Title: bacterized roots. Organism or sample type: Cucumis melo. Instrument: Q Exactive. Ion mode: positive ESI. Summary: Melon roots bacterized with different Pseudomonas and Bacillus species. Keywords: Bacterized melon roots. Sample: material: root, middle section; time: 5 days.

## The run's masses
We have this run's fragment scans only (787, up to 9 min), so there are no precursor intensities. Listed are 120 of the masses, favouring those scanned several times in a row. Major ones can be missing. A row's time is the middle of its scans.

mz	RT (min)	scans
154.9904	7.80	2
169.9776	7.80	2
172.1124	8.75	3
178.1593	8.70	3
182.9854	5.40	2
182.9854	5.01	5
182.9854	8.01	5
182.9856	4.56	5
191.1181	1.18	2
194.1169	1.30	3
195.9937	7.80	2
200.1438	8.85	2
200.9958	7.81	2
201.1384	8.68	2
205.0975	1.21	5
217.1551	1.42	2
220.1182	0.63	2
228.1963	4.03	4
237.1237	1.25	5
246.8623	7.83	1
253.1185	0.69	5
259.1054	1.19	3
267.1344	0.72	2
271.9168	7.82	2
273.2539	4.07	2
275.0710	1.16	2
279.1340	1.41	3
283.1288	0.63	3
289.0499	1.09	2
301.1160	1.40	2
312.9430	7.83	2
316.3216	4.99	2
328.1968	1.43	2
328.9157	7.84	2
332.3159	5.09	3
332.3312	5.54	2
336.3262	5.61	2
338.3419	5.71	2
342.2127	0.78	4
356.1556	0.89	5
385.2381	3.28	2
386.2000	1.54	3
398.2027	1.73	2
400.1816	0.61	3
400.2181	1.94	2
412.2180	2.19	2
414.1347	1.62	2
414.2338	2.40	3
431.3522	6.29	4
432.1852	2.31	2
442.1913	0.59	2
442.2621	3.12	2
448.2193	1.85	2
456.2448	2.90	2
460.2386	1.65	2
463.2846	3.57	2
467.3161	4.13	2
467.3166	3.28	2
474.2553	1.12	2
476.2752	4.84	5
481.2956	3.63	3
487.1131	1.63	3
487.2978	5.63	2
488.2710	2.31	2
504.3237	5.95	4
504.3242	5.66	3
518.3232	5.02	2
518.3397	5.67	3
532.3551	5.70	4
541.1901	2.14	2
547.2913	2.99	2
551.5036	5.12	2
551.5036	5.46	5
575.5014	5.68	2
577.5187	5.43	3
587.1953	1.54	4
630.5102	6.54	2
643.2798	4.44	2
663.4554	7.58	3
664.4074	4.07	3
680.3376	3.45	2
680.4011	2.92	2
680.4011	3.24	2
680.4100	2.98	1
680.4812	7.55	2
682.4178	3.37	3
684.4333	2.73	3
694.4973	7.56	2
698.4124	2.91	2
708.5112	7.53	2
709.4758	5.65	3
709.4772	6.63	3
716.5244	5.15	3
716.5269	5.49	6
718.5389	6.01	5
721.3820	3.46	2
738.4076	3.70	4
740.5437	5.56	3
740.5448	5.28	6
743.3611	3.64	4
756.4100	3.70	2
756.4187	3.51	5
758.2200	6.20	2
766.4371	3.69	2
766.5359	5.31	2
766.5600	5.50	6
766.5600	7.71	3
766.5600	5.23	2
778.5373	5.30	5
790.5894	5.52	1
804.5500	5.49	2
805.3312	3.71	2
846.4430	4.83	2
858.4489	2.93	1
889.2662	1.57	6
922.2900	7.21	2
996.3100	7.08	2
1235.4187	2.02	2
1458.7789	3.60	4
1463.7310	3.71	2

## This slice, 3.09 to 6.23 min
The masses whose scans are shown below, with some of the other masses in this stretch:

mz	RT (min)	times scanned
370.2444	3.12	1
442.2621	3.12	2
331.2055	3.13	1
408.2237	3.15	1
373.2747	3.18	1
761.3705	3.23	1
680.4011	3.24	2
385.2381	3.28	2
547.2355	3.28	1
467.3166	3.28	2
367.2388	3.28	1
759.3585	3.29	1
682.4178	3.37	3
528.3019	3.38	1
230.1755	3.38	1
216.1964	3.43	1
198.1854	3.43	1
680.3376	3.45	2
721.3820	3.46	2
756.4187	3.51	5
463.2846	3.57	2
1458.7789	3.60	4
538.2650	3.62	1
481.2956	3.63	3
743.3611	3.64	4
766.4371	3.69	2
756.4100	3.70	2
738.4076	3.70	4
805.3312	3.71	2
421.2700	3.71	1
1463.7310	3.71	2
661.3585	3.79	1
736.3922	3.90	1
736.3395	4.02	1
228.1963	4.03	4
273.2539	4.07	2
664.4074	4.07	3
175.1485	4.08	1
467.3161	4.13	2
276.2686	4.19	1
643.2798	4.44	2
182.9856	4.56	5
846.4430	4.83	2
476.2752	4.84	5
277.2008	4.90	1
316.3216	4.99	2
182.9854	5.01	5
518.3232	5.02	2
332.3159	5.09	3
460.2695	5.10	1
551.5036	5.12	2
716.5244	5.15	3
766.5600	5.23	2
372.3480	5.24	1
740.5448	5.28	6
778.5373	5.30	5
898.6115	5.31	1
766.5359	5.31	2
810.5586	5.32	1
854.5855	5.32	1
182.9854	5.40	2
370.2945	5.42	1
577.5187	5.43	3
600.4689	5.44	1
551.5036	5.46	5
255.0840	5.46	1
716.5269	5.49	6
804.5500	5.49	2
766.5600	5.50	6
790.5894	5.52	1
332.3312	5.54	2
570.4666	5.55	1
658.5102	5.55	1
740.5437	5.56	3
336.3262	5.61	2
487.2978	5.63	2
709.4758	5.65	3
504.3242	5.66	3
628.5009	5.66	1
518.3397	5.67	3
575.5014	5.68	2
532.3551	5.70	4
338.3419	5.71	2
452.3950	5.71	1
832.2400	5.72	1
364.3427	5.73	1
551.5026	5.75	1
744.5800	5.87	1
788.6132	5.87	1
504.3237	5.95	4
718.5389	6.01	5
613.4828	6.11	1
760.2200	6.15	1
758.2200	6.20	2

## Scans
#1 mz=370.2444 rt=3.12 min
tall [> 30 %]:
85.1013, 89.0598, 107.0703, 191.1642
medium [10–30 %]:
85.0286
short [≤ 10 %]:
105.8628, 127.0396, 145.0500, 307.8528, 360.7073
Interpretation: Candidate ion formulas, none certain: C16H36NO8+, score 0.80. Top candidate: [M+NH4]+ of C16H32O8. Under C16H36NO8+: assigned product ions: 191.1642 C10H23O3+, 107.0703 C4H11O3+, 89.0598 C4H9O2+, 85.1013 C6H13+, 85.0286 C4H5O2+. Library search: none.

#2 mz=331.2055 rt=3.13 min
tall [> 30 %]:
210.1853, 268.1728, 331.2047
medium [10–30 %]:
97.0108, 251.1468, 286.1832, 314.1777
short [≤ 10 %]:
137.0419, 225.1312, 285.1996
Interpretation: The ion is C16H31N2O3S+. Estimated probability 0.96.
Peaks:
- 97.0108 = C5H5S+
- 137.0419 = C8H9S+
- 210.1853 = C13H24NO+
- 225.1312 = C13H21OS+
- 251.1468 = C15H23OS+
- 268.1728 = C15H26NOS+
- 285.1996 = C15H29N2OS+
- 286.1832 = C15H28NO2S+
- 314.1777 = C16H28NO3S+
- 331.2047 = precursor

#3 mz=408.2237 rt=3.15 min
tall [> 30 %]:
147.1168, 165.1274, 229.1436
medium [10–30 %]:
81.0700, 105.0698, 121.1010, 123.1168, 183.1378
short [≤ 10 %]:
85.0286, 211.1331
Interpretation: C18H34NO9+; most likely C18H30O9 as [M+NH4]+. No structure assigned. Estimated probability 0.99.
Peaks:
- 81.0700 = C6H9+
- 85.0286 = C4H5O2+
- 105.0698 = C8H9+
- 121.1010 = C9H13+
- 123.1168 = C9H15+
- 147.1168 = C11H15+
- 165.1274 = C11H17O+
- 183.1378 = C11H19O2+
- 211.1331 = C12H19O3+
- 229.1436 = C12H21O4+

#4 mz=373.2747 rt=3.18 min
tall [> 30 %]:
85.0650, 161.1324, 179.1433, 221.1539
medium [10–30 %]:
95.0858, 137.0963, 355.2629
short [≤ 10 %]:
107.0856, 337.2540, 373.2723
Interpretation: The ion is C24H37O3+. Estimated probability 0.99. Class: Steroids and steroid derivatives.
Peaks:
- 85.0650 = C5H9O+
- 95.0858 = C7H11+
- 107.0856 = C8H11+
- 137.0963 = C9H13O+
- 161.1324 = C12H17+
- 179.1433 = C12H19O+
- 221.1539 = C14H21O2+
- 337.2540 = C24H33O+
- 355.2629 = C24H35O2+
- 373.2723 = precursor

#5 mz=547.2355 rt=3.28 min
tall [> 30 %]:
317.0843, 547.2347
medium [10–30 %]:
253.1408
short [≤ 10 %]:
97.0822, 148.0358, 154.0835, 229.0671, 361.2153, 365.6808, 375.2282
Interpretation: C23H40NaO13+; most likely C23H40O13 as [M+Na]+. No structure assigned. Another ion of the same compound would help confirm this. Estimated probability 0.76.
Peaks:
- 253.1408 = C12H22NaO4+
- 317.0843 = C11H18NaO9+
- 547.2347 = precursor

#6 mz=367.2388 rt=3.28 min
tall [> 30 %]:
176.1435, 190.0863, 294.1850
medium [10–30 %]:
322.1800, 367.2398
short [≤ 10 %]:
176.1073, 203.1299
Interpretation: C23H30N2O2, seen as [M+H]+. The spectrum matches 2-Benzyl-2-dimethylamino-1-(4-morpholinophenyl)-1-butanone, CCC(Cc1ccccc1)(C(=O)c1ccc(N2CCOCC2)cc1)N(C)C (MSI level 2).
Peaks:
- 176.1073 = C11H14NO+
- 176.1435 = C12H18N+ (piece *C(CC)(Cc1ccccc1)N(C)C)
- 190.0863 = C11H12NO2+ (piece *C(=O)c1ccc(N2CCOCC2)cc1)
- 294.1850 = C20H24NO+
- 322.1800 = C21H24NO2+
- 367.2398 = precursor

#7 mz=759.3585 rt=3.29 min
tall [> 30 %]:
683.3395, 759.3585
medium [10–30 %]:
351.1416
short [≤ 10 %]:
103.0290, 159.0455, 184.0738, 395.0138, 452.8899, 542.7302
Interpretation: C38H56NaO14+; most likely C38H56O14 as [M+Na]+. No structure assigned. Estimated probability 0.97. Class: Steroids and steroid derivatives.
Structure candidates for C38H56O14 [M+Na]+, most likely first:
- CC(=O)OC(C)(C)C=CC(=O)C(C)(O)C1C(O)CC2(C)C3CC=C4C(CC(OC5OC(CO)C(O)C(O)C5O)C(=O)C4(C)C)C3(CO)C(=O)CC12C 0.06
- CC(C)(C=CC(=O)C(C)(O)C1C(O)CC2(C)C3CC=C4C(CC(OC5OC(CO)C(O)C(O)C5O)C(=O)C4(C)C)C3(C)C(=O)CC12C)OC(=O)CO (in silico) 0.04
- none of these 0.90
Peaks:
- 351.1416 = C16H24NaO7+
- 683.3395 = C36H52NaO11+
- 759.3585 = precursor

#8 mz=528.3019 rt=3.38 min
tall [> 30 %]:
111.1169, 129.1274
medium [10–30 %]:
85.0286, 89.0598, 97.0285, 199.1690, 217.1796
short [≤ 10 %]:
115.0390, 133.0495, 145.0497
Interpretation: C23H46NO12+; most likely C23H42O12 as [M+NH4]+. No structure assigned. Estimated probability 0.97.
Peaks:
- 85.0286 = C4H5O2+
- 89.0598 = C4H9O2+
- 97.0285 = C5H5O2+
- 111.1169 = C8H15+
- 115.0390 = C5H7O3+
- 129.1274 = C8H17O+
- 133.0495 = C5H9O4+
- 145.0497 = C6H9O4+
- 199.1690 = C12H23O2+
- 217.1796 = C12H25O3+

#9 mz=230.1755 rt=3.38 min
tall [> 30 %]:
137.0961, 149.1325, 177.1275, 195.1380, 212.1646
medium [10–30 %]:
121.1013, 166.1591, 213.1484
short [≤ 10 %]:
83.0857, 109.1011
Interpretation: The ion is C12H24NO3+. Estimated probability 1.00. Class: Lactones.
Peaks:
- 83.0857 = C6H11+
- 109.1011 = C8H13+
- 121.1013 = C9H13+
- 137.0961 = C9H13O+
- 149.1325 = C11H17+
- 166.1591 = C11H20N+
- 177.1275 = C12H17O+
- 195.1380 = C12H19O2+
- 212.1646 = C12H22NO2+
- 213.1484 = C12H21O3+

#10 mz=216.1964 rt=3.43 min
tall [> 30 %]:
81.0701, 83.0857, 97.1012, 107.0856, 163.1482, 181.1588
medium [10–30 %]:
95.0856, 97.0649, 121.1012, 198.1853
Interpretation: The ion is C12H26NO2+. Estimated probability 1.00.
Peaks:
- 81.0701 = C6H9+
- 83.0857 = C6H11+
- 95.0856 = C7H11+
- 97.0649 = C6H9O+
- 97.1012 = C7H13+
- 107.0856 = C8H11+
- 121.1012 = C9H13+
- 163.1482 = C12H19+
- 181.1588 = C12H21O+
- 198.1853 = C12H24NO+

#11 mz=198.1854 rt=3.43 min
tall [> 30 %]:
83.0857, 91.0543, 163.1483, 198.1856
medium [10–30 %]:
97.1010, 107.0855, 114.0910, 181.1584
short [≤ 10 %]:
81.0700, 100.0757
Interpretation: The ion is C12H24NO+. Estimated probability 1.00.
Peaks:
- 81.0700 = C6H9+
- 83.0857 = C6H11+
- 91.0543 = C7H7+
- 97.1010 = C7H13+
- 100.0757 = C5H10NO+
- 107.0855 = C8H11+
- 114.0910 = C6H12NO+
- 163.1483 = C12H19+
- 181.1584 = C12H21O+
- 198.1856 = precursor

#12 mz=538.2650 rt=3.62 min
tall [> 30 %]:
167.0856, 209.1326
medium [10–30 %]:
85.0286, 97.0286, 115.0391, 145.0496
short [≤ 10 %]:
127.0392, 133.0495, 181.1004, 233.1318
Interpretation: C27H40NO10+; most likely C27H36O10 as [M+NH4]+. No structure assigned. Estimated probability 0.91.
Peaks:
- 85.0286 = C4H5O2+
- 97.0286 = C5H5O2+
- 115.0391 = C5H7O3+
- 127.0392 = C6H7O3+
- 133.0495 = C5H9O4+
- 145.0496 = C6H9O4+
- 167.0856 = C13H11+
- 181.1004 = C14H13+
- 209.1326 = C16H17+
- 233.1318 = C18H17+

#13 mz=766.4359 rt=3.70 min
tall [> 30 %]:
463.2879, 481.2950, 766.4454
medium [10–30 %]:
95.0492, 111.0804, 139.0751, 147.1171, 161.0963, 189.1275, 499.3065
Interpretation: C40H64NO13+; most likely C40H60O13 as [M+NH4]+. No structure assigned. Estimated probability 0.93. Class: Steroids and steroid derivatives.
Peaks:
- 95.0492 = C6H7O+
- 111.0804 = C7H11O+
- 139.0751 = C8H11O2+
- 147.1171 = C11H15+
- 161.0963 = C11H13O+
- 189.1275 = C13H17O+
- 481.2950 = C30H41O5+
- 499.3065 = C30H43O6+
- 766.4454 = precursor

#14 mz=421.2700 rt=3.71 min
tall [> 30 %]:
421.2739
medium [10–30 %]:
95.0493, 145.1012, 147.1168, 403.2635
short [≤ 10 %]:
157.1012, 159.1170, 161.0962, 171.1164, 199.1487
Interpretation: By mass alone: 171.1164 C13H15+, 159.1170 C12H15+, 157.1012 C12H13+, 147.1168 C11H15+, 145.1012 C11H13+, 95.0493 C6H7O+. No formula scored well. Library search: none.

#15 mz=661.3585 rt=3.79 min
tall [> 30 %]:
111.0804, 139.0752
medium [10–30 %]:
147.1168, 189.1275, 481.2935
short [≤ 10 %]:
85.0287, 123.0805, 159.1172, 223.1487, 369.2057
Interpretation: The ion is C36H53O11+. Estimated probability 1.00.
Peaks:
- 85.0287 = C4H5O2+
- 111.0804 = C7H11O+
- 123.0805 = C8H11O+
- 139.0752 = C8H11O2+
- 147.1168 = C11H15+
- 159.1172 = C12H15+
- 189.1275 = C13H17O+
- 223.1487 = C17H19+
- 369.2057 = C23H29O4+
- 481.2935 = C30H41O5+

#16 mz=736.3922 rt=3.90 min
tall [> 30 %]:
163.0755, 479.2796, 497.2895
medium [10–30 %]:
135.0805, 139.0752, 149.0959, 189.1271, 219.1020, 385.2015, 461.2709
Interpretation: C38H58NO13+; most likely C38H54O13 as [M+NH4]+. No structure assigned. Estimated probability 1.00.
Peaks:
- 135.0805 = C9H11O+
- 139.0752 = C8H11O2+
- 149.0959 = C10H13O+
- 163.0755 = C10H11O2+
- 189.1271 = C13H17O+
- 219.1020 = C13H15O3+
- 385.2015 = C23H29O5+
- 479.2796 = C30H39O5+
- 497.2895 = C30H41O6+

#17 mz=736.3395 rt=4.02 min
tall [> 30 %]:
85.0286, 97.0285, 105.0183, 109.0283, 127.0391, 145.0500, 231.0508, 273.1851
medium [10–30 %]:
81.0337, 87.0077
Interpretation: Ion C33H54NO17+; neutral C33H50O17, RDBE 9; structure open.
Peaks:
- 81.0337 = C5H5O+
- 85.0286 = C4H5O2+
- 87.0077 = C3H3O3+
- 97.0285 = C5H5O2+
- 105.0183 = C3H5O4+
- 109.0283 = C6H5O2+
- 127.0391 = C6H7O3+
- 145.0500 = C6H9O4+
- 231.0508 = C9H11O7+
- 273.1851 = C18H25O2+

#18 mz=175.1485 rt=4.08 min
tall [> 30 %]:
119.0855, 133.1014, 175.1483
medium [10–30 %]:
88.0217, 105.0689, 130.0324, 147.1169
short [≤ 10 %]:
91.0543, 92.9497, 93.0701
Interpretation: The ion is C13H19+. Possibly formed in the source. Estimated probability 1.00.
Peaks:
- 91.0543 = C7H7+
- 93.0701 = C7H9+
- 119.0855 = C9H11+
- 133.1014 = C10H13+
- 147.1169 = C11H15+
- 175.1483 = precursor

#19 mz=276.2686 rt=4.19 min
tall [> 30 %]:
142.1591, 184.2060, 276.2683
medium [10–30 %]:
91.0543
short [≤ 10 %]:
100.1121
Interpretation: [M]+ of C19H34N; best candidate, uncertain: Benzyl-tributylammonium, CCCC[N+](CCCC)(CCCC)Cc1ccccc1. Estimated probability 0.59.
Structure candidates for C19H34N [M]+, most likely first:
- Benzyl-tributylammonium, CCCC[N+](CCCC)(CCCC)Cc1ccccc1 0.59
- none of these 0.41
Peaks:
- 91.0543 = C7H7+
- 100.1121 = C6H14N+
- 142.1591 = C9H20N+
- 184.2060 = C12H26N+
- 276.2683 = precursor

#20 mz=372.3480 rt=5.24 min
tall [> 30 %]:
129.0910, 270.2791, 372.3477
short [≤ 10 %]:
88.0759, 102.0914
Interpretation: Tentative composition C22H46NO3+. Estimated probability 0.78.
Peaks:
- 88.0759 = C4H10NO+
- 102.0914 = C5H12NO+
- 129.0910 = C7H13O2+
- 270.2791 = C17H36NO+
- 372.3477 = precursor

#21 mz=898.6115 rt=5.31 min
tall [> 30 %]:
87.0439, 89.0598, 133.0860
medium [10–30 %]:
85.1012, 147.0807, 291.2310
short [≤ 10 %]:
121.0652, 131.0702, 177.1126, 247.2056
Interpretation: Tentatively CCCCCCCCCc1ccc(OCCOCCOCCOCCOCCOCCOCCOCCOCCOCCOCCOCCOCCOCCOCCO)cc1 or a related isomer (C45H84O16, [M+NH4]+). Estimated probability 0.52.
Structure candidates for C45H84O16 [M+NH4]+, most likely first:
- CCCCCCCCCc1ccc(OCCOCCOCCOCCOCCOCCOCCOCCOCCOCCOCCOCCOCCOCCOCCO)cc1 0.39
- CCC(C)CCC(CC)c1ccc(OCCOCCOCCOCCOCCOCCOCCOCCOCCOCCOCCOCCOCCOCCOCCO)cc1 0.04
- none of these 0.57
Peaks:
- 85.1012 = C6H13+
- 87.0439 = C4H7O2+
- 89.0598 = C4H9O2+
- 121.0652 = C8H9O+
- 131.0702 = C6H11O3+
- 133.0860 = C6H13O3+
- 147.0807 = C10H11O+
- 177.1126 = C8H17O4+
- 247.2056 = C17H27O+
- 291.2310 = C19H31O2+

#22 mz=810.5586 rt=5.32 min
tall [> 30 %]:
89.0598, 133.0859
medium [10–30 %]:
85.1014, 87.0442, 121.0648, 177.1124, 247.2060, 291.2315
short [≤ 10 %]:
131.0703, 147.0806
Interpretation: Tentatively CCCCCCCCCc1ccc(OCCOCCOCCOCCOCCOCCOCCOCCOCCOCCOCCOCCOCCO)cc1 or a related isomer (C41H76O14, [M+NH4]+). Estimated probability 0.52.
Structure candidates for C41H76O14 [M+NH4]+, most likely first:
- CCCCCCCCCc1ccc(OCCOCCOCCOCCOCCOCCOCCOCCOCCOCCOCCOCCOCCO)cc1 0.23
- CCCCCCC(C)(C)c1ccc(OCCOCCOCCOCCOCCOCCOCCOCCOCCOCCOCCOCCOCCO)cc1 0.05
- CCC(C)CCC(CC)c1ccc(OCCOCCOCCOCCOCCOCCOCCOCCOCCOCCOCCOCCOCCO)cc1 0.05
- CCCCCC(C)(CC)c1ccc(OCCOCCOCCOCCOCCOCCOCCOCCOCCOCCOCCOCCOCCO)cc1 0.03
- none of these 0.64
Peaks:
- 85.1014 = C6H13+
- 87.0442 = C4H7O2+
- 89.0598 = C4H9O2+
- 121.0648 = C8H9O+
- 131.0703 = C6H11O3+
- 133.0859 = C6H13O3+
- 147.0806 = C10H11O+
- 177.1124 = C8H17O4+
- 247.2060 = C17H27O+
- 291.2315 = C19H31O2+

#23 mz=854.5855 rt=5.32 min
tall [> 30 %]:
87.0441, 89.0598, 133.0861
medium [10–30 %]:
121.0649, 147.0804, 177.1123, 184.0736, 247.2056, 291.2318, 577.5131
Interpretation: [M+NH4]+ of C43H80O15; best candidate, uncertain: CCCCCCCCCc1ccc(OCCOCCOCCOCCOCCOCCOCCOCCOCCOCCOCCOCCOCCOCCO)cc1. Estimated probability 0.53.
Structure candidates for C43H80O15 [M+NH4]+, most likely first:
- CCCCCCCCCc1ccc(OCCOCCOCCOCCOCCOCCOCCOCCOCCOCCOCCOCCOCCOCCO)cc1 0.53
- CCCCCCC(C)(C)c1ccc(OCCOCCOCCOCCOCCOCCOCCOCCOCCOCCOCCOCCOCCOCCO)cc1 0.05
- none of these 0.42
Peaks:
- 87.0441 = C4H7O2+
- 89.0598 = C4H9O2+
- 121.0649 = C8H9O+
- 133.0861 = C6H13O3+
- 147.0804 = C10H11O+
- 177.1123 = C8H17O4+
- 247.2056 = C17H27O+
- 291.2318 = C19H31O2+

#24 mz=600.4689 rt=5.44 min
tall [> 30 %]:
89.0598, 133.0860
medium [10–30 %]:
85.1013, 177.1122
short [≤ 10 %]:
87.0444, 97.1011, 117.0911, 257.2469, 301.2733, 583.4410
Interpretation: Tentatively CCCCCCCCCCOCC(C)OCC(C)OCCOCCOCCOCCOCCOCCOCCO or a related isomer (C30H62O10, [M+NH4]+). Estimated probability 0.51. Class: Organooxygen compounds.
Peaks:
- 85.1013 = C6H13+
- 87.0444 = C4H7O2+
- 89.0598 = C4H9O2+
- 117.0911 = C6H13O2+
- 133.0860 = C6H13O3+
- 177.1122 = C8H17O4+
- 257.2469 = C16H33O2+
- 301.2733 = C18H37O3+
- 583.4410 = C30H63O10+

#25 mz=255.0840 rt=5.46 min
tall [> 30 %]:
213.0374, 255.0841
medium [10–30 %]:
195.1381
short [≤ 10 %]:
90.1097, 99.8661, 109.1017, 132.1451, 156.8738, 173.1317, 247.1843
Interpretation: [M+H]+ of C16H14OS; best candidate, uncertain: 2-Isopropylthioxanthone, CC(C)c1ccc2sc3ccccc3c(=O)c2c1. Estimated probability 0.67.
Structure candidates for C16H14OS [M+H]+, most likely first:
- 2-Isopropylthioxanthone, CC(C)c1ccc2sc3ccccc3c(=O)c2c1 0.67
- none of these 0.33
Peaks:
- 213.0374 = C13H9OS+
- 255.0841 = precursor

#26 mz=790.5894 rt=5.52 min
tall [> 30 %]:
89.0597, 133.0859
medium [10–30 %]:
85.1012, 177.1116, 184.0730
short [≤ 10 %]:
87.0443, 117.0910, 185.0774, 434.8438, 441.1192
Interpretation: Tentative composition C39H84NO14+. Estimated probability 0.58.
Structure candidates for C39H80O14 [M+NH4]+, most likely first:
- CCCCCCCCCCCCCOCCOCCOCCOCCOCCOCCOCCOCCOCCOCCOCCOCCOCCO 0.47
- none of these 0.53
Peaks:
- 85.1012 = C6H13+
- 87.0443 = C4H7O2+
- 89.0597 = C4H9O2+
- 117.0910 = C6H13O2+
- 133.0859 = C6H13O3+
- 177.1116 = C8H17O4+

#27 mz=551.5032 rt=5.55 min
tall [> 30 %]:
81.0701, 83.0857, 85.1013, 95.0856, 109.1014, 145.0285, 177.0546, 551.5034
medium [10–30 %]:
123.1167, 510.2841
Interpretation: The ion is C35H67O4+. A better scan would help confirm this. Estimated probability 0.95.
Peaks:
- 81.0701 = C6H9+
- 83.0857 = C6H11+
- 85.1013 = C6H13+
- 95.0856 = C7H11+
- 109.1014 = C8H13+
- 123.1167 = C9H15+
- 551.5034 = precursor

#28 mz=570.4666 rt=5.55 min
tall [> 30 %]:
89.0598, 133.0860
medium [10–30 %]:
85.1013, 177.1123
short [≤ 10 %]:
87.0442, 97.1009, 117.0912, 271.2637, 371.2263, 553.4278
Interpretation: By mass alone: 133.0860 C6H13O3+, 117.0912 C6H13O2+, 89.0598 C4H9O2+, 87.0442 C4H7O2+, 85.1013 C6H13+. Often a marker: 133.0860 (polyethylene glycol unit), 89.0598 (polyethylene glycol unit); isomers are possible. No formula scored well. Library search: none.

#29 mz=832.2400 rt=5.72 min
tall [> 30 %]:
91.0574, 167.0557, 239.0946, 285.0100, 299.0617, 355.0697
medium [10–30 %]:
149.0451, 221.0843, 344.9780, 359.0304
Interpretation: Likely siloxane background ion. Estimated probability 0.95.

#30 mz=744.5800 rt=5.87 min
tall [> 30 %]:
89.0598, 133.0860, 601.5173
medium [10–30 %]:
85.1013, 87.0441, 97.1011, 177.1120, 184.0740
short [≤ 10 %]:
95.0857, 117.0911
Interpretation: Tentatively CCCCCCCCCCCCCCCCOCCOCCOCCOCCOCCOCCOCCOCCOCCOCCOCCO or a related isomer (C38H78O12, [M+NH4]+). Estimated probability 0.60.
Peaks:
- 85.1013 = C6H13+
- 87.0441 = C4H7O2+
- 89.0598 = C4H9O2+
- 95.0857 = C7H11+
- 97.1011 = C7H13+
- 117.0911 = C6H13O2+
- 133.0860 = C6H13O3+
- 177.1120 = C8H17O4+

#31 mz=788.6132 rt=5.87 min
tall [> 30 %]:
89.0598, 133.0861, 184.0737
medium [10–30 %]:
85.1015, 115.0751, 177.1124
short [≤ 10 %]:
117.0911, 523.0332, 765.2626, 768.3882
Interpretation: By mass alone: 133.0861 C6H13O3+, 117.0911 C6H13O2+, 89.0598 C4H9O2+, 85.1015 C6H13+. Often a marker: 133.0861 (polyethylene glycol unit), 89.0598 (polyethylene glycol unit); isomers are possible. No formula scored well. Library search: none.

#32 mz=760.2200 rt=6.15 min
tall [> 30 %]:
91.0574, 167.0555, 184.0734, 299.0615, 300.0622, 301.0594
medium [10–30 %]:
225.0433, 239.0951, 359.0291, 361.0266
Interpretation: Likely siloxane background ion. Estimated probability 0.95.

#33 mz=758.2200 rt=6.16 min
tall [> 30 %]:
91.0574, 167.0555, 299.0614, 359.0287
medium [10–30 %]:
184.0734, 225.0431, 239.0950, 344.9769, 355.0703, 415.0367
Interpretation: Likely siloxane background ion. Estimated probability 0.95.

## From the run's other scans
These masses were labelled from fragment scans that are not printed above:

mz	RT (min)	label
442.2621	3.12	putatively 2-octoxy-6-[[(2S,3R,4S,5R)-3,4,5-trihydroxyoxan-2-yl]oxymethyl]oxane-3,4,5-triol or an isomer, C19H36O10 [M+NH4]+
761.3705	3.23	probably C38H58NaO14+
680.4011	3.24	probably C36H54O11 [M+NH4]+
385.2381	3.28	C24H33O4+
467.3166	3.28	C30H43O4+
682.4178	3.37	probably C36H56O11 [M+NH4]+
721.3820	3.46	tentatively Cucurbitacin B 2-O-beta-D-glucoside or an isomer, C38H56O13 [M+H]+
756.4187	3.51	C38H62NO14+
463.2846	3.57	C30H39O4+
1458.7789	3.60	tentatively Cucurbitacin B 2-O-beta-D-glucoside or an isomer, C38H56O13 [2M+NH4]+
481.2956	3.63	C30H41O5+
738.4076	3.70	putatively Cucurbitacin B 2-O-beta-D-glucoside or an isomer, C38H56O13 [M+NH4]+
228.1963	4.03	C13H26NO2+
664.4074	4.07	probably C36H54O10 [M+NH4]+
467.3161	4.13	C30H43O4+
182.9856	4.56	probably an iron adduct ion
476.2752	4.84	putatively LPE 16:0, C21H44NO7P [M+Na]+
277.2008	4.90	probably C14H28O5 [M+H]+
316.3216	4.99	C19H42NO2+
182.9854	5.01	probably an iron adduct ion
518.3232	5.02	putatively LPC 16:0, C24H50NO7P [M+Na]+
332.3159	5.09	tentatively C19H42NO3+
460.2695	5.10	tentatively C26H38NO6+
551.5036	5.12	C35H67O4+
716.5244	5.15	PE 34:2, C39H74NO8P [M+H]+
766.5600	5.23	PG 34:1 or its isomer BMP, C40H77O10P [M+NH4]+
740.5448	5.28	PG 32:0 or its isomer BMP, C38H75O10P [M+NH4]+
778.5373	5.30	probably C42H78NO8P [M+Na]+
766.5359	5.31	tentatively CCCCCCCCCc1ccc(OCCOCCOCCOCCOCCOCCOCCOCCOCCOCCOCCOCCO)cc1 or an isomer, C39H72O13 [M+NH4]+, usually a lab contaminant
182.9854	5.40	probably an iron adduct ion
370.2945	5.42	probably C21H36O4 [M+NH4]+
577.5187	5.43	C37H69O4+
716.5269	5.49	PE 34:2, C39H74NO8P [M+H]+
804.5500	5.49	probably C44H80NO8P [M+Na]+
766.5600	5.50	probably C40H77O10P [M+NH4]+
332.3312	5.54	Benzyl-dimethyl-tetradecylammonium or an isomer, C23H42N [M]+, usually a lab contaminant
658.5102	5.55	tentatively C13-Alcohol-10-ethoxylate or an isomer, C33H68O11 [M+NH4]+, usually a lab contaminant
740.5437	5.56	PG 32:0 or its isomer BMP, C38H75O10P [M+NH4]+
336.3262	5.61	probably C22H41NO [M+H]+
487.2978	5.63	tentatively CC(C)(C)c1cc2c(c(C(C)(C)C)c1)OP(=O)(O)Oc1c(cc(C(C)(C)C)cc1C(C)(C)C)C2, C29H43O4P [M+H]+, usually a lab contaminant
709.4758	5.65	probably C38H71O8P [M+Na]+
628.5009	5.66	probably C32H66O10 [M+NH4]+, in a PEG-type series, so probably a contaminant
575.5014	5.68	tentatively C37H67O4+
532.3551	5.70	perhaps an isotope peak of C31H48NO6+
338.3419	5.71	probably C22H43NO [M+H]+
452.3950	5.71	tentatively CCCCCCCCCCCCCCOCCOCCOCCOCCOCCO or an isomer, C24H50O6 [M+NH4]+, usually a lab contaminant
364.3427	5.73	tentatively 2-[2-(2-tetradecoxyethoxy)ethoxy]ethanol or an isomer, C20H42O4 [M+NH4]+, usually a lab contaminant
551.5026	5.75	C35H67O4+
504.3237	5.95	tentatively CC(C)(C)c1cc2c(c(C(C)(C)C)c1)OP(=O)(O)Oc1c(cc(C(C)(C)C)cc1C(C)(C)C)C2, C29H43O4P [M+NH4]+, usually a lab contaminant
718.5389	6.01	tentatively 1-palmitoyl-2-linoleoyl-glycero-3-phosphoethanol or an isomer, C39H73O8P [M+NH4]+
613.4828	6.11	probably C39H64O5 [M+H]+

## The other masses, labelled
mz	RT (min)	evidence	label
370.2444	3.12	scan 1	unknown
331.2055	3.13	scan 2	C16H31N2O3S+
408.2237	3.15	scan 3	probably C18H30O9 [M+NH4]+
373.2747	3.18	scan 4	C24H37O3+
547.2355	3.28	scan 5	probably C23H40O13 [M+Na]+
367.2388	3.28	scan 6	putatively 2-Benzyl-2-dimethylamino-1-(4-morpholinophenyl)-1-butanone, C23H30N2O2 [M+H]+, usually a lab contaminant
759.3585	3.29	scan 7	probably C38H56O14 [M+Na]+
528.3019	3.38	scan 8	probably C23H42O12 [M+NH4]+
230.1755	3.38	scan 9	C12H24NO3+
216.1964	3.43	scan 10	C12H26NO2+
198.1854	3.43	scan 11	C12H24NO+
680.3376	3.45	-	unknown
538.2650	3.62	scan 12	probably C27H36O10 [M+NH4]+
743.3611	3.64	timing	probably [M+Na]+ of the molecule that gives 738.4076 (putatively Cucurbitacin B 2-O-beta-D-glucoside or an isomer)
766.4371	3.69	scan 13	probably C40H60O13 [M+NH4]+
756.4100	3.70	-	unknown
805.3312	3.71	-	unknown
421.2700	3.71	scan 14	unknown
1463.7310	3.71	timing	probably [2M+Na]+ of the molecule that gives 738.4076 (putatively Cucurbitacin B 2-O-beta-D-glucoside or an isomer)
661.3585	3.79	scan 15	C36H53O11+
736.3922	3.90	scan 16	probably C38H54O13 [M+NH4]+
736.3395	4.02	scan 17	C33H54NO17+
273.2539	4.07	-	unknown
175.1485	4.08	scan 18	C13H19+
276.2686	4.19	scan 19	tentatively Benzyl-tributylammonium, C19H34N [M]+, usually a lab contaminant
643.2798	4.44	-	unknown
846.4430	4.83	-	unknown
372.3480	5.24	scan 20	tentatively C22H46NO3+
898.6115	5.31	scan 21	tentatively CCCCCCCCCc1ccc(OCCOCCOCCOCCOCCOCCOCCOCCOCCOCCOCCOCCOCCOCCOCCO)cc1 or an isomer, C45H84O16 [M+NH4]+, usually a lab contaminant
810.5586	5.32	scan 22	tentatively CCCCCCCCCc1ccc(OCCOCCOCCOCCOCCOCCOCCOCCOCCOCCOCCOCCOCCO)cc1 or an isomer, C41H76O14 [M+NH4]+, usually a lab contaminant
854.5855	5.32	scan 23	tentatively CCCCCCCCCc1ccc(OCCOCCOCCOCCOCCOCCOCCOCCOCCOCCOCCOCCOCCOCCO)cc1, C43H80O15 [M+NH4]+, usually a lab contaminant
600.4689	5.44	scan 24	tentatively CCCCCCCCCCOCC(C)OCC(C)OCCOCCOCCOCCOCCOCCOCCO or an isomer, C30H62O10 [M+NH4]+, usually a lab contaminant
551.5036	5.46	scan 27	probably C35H67O4+
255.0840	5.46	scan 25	tentatively 2-Isopropylthioxanthone, C16H14OS [M+H]+, usually a lab contaminant
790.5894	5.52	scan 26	tentatively C39H84NO14+
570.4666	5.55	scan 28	unknown
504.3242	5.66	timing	probably [M+NH4]+ of the molecule that gives 487.2978 (C29H43O4P), usually a lab contaminant
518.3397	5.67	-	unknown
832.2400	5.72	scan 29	probably a siloxane background ion
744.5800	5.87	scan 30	tentatively CCCCCCCCCCCCCCCCOCCOCCOCCOCCOCCOCCOCCOCCOCCOCCOCCO or an isomer, C38H78O12 [M+NH4]+, usually a lab contaminant
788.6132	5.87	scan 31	unknown
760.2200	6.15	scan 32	probably a siloxane background ion
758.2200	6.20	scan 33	probably a siloxane background ion

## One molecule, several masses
- At 3.70 min, 3 masses probably come from one molecule, putatively Cucurbitacin B 2-O-beta-D-glucoside or an isomer (C38H56O13): 738.4076 [M+NH4]+, 743.3611 [M+Na]+ and 1463.7310 [2M+Na]+.
- At 5.63 min, 2 masses probably come from one molecule, tentatively CC(C)(C)c1cc2c(c(C(C)(C)C)c1)OP(=O)(O)Oc1c(cc(C(C)(C)C)cc1C(C)(C)C)C2 (C29H43O4P), usually a lab contaminant: 487.2978 [M+H]+ and 504.3242 [M+NH4]+.